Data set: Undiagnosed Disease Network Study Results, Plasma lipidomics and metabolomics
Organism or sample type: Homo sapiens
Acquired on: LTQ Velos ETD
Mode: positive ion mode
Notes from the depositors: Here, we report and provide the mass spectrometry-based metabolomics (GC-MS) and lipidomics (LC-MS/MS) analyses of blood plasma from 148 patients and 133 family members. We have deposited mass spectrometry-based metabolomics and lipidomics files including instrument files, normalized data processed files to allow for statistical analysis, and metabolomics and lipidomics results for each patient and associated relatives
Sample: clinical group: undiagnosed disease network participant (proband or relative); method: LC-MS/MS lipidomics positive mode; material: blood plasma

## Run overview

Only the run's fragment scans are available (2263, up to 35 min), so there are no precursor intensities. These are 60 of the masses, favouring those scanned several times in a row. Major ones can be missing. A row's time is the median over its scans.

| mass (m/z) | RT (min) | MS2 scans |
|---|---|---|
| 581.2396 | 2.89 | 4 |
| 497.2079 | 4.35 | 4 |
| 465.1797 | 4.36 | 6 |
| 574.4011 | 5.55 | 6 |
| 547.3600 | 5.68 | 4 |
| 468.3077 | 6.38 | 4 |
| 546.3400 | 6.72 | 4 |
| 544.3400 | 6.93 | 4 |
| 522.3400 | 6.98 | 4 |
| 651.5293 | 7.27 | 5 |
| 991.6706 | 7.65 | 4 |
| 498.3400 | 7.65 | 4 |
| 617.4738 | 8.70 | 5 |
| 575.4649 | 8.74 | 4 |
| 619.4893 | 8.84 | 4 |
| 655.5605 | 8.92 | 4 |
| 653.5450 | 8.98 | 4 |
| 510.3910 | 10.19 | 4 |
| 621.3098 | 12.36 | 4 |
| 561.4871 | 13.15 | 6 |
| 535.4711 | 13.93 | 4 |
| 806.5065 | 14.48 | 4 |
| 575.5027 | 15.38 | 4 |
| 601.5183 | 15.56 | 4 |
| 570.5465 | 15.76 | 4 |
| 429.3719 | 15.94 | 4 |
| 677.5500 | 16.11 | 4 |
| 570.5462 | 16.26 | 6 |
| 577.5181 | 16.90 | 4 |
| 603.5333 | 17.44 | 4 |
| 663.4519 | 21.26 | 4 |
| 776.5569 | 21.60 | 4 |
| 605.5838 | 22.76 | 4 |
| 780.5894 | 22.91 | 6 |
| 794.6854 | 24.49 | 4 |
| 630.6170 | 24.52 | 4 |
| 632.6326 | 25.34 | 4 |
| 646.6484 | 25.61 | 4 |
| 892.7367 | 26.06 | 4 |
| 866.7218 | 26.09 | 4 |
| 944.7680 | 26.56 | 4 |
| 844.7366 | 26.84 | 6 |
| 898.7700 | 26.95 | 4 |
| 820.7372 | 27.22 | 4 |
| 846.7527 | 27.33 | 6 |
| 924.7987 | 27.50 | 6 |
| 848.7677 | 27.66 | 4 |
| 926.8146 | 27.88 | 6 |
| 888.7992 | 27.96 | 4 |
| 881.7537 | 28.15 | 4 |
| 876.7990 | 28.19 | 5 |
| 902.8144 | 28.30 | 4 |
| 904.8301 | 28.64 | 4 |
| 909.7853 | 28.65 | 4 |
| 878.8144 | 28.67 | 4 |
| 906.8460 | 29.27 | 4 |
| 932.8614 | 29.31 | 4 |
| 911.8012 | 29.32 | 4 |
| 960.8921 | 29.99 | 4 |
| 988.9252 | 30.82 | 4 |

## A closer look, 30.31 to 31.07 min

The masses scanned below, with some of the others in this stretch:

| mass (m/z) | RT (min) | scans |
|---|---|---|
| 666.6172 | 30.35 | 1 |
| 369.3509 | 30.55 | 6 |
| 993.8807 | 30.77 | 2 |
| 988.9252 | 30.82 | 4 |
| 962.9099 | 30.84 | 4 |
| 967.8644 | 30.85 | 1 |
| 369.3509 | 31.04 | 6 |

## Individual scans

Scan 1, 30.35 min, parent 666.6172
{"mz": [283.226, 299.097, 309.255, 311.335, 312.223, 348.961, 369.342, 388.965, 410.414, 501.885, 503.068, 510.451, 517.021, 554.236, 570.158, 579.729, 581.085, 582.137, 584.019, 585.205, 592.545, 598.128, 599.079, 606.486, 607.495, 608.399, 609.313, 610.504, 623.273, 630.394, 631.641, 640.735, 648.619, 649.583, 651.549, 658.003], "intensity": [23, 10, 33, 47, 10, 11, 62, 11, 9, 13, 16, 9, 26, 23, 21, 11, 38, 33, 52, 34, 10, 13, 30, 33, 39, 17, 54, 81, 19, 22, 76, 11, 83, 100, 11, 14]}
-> Ion formula probably C45H80NO2+. This ion alone may not settle the call. Some main peaks are unassigned, so the spectrum may be mixed.

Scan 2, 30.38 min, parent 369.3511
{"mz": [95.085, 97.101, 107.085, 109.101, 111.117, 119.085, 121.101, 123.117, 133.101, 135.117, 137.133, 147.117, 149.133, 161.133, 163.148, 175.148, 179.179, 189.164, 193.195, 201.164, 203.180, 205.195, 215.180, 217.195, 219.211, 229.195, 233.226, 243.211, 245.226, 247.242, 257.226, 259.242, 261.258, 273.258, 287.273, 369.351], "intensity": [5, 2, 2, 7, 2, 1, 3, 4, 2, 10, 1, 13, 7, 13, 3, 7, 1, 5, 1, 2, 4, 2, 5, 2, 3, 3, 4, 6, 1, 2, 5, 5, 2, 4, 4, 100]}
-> Assigned ions: 175.148 C13H19+, 161.133 C12H17+, 147.117 C11H15+, 135.117 C10H15+. Composition C27H45+; not identified further. Class: Steroids and steroid derivatives.

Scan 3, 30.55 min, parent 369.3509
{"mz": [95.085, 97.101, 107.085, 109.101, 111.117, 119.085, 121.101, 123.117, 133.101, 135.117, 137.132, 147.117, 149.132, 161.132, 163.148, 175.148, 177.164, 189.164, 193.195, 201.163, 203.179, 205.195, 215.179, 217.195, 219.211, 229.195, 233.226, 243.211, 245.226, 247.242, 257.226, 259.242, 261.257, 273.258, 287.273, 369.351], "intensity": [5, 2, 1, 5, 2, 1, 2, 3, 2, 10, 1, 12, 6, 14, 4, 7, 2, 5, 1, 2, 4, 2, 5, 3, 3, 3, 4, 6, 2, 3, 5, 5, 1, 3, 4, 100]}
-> Fragments: 243.211 C18H27+, 175.148 C13H19+, 161.132 C12H17+, 149.132 C11H17+, 147.117 C11H15+, 135.117 C10H15+. Composition C27H45+; not identified further. Class: Steroids and steroid derivatives.

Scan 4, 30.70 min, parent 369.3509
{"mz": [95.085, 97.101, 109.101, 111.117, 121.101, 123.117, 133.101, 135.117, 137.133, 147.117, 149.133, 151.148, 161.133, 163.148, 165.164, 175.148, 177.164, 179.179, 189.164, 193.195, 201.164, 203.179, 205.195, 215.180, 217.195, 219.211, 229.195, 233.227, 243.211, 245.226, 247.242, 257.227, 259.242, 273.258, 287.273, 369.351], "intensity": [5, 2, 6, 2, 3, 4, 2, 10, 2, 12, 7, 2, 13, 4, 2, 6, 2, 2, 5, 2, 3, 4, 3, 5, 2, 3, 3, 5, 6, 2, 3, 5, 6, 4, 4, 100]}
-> Assigned product ions: 175.148 C13H19+, 161.133 C12H17+, 149.133 C11H17+, 147.117 C11H15+, 135.117 C10H15+, 109.101 C8H13+. Composition C27H45+; not identified further. Class: Steroids and steroid derivatives.

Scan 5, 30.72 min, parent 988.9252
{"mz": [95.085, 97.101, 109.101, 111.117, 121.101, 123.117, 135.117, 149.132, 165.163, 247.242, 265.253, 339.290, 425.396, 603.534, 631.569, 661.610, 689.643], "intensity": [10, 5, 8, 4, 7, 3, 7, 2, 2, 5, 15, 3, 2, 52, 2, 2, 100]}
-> Fragments: 689.643 C45H85O4+, 603.534 C39H71O4+, 265.253 C18H33O+. Level 3: TG 60:2 | C63H118O6 | [M+NH4]+.

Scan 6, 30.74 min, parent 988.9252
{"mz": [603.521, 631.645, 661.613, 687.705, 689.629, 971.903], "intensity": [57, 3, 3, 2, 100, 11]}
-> Composition C63H122NO6+; not identified further. Class: Glycerolipids.

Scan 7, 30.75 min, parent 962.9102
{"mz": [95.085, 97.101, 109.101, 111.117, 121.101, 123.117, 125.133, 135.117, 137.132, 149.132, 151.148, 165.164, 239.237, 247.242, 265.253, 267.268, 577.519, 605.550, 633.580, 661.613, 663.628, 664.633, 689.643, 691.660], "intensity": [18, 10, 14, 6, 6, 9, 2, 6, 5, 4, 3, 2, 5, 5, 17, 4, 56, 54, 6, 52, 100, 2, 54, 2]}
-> Peaks explained: 663.628 C43H83O4+, 605.550 C39H73O4+, 577.519 C37H69O4+. Level 3: TG 58:1 | C61H116O6 | [M+NH4]+.

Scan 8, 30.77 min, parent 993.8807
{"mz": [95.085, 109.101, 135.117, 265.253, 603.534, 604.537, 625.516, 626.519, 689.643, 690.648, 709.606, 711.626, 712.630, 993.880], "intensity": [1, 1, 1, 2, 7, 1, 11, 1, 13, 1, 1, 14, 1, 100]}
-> Elutes with scan 5, and together they fit one molecule, C63H118O6, as [M+NH4]+ there and [M+Na]+ here. The ion is then C63H118NaO6+.

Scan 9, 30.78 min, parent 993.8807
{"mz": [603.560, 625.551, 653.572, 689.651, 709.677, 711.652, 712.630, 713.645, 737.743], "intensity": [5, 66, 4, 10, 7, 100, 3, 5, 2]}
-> Elutes with scan 5, and together they fit one molecule, C63H118O6, as [M+NH4]+ there and [M+Na]+ here. That would make the ion C63H118NaO6+.

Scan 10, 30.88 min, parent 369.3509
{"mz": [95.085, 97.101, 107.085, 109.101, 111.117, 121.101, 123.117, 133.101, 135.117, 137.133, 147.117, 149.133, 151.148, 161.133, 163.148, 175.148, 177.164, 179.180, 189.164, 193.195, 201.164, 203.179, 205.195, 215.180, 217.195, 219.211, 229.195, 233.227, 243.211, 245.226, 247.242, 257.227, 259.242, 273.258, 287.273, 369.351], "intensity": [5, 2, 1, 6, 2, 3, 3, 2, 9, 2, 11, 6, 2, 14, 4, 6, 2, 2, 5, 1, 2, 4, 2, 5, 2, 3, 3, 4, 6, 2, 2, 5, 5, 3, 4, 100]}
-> Peaks explained: 161.133 C12H17+, 147.117 C11H15+, 135.117 C10H15+. Composition C27H45+; not identified further. Class: Steroids and steroid derivatives.

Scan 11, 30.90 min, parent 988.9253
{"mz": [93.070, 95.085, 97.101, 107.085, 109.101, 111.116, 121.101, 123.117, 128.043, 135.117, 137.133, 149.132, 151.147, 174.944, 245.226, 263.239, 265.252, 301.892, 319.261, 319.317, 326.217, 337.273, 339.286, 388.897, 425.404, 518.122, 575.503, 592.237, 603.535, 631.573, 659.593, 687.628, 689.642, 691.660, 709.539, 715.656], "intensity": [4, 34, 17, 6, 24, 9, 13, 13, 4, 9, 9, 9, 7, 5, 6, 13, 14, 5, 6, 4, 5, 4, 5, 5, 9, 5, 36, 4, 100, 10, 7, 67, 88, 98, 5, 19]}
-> Peaks explained: 691.660 C45H87O4+, 689.642 C45H85O4+, 603.535 C39H71O4+. Level 3: TG 60:2 | C63H118O6 | [M+NH4]+.

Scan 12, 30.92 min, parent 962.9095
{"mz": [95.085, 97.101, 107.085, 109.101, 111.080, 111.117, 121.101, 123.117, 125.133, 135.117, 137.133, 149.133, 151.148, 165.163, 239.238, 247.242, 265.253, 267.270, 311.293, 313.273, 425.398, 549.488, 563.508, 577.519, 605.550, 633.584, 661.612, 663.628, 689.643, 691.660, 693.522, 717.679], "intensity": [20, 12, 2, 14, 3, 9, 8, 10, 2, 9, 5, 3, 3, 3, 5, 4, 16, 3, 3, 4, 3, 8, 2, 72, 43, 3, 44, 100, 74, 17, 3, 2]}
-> Peaks explained: 689.643 C45H85O4+, 663.628 C43H83O4+, 577.519 C37H69O4+. triacylglycerol; TG 58:1; C61H116O6; [M+NH4]+.

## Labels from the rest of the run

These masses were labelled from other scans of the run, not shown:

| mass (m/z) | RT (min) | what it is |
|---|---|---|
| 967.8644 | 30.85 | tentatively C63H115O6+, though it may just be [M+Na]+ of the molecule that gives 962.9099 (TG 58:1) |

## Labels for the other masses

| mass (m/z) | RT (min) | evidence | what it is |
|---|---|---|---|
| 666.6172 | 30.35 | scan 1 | tentatively C45H80NO2+ (the spectrum may be mixed) |
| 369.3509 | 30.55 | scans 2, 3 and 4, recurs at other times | C27H45+ (perhaps background, or a peak's tail) |
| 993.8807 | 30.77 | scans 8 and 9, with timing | probably [M+Na]+ of the molecule that gives 988.9252 (TG 60:2) |
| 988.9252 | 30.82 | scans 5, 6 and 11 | TG 60:2, C63H118O6 [M+NH4]+ |
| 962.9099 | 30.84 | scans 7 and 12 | TG 58:1, C61H116O6 [M+NH4]+ |
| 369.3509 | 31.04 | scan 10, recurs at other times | C27H45+ (perhaps background, or a peak's tail) |

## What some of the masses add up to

- At 30.82 min, 2 masses probably come from one molecule, TG 60:2 (C63H118O6): 988.9252 [M+NH4]+ and 993.8807 [M+Na]+.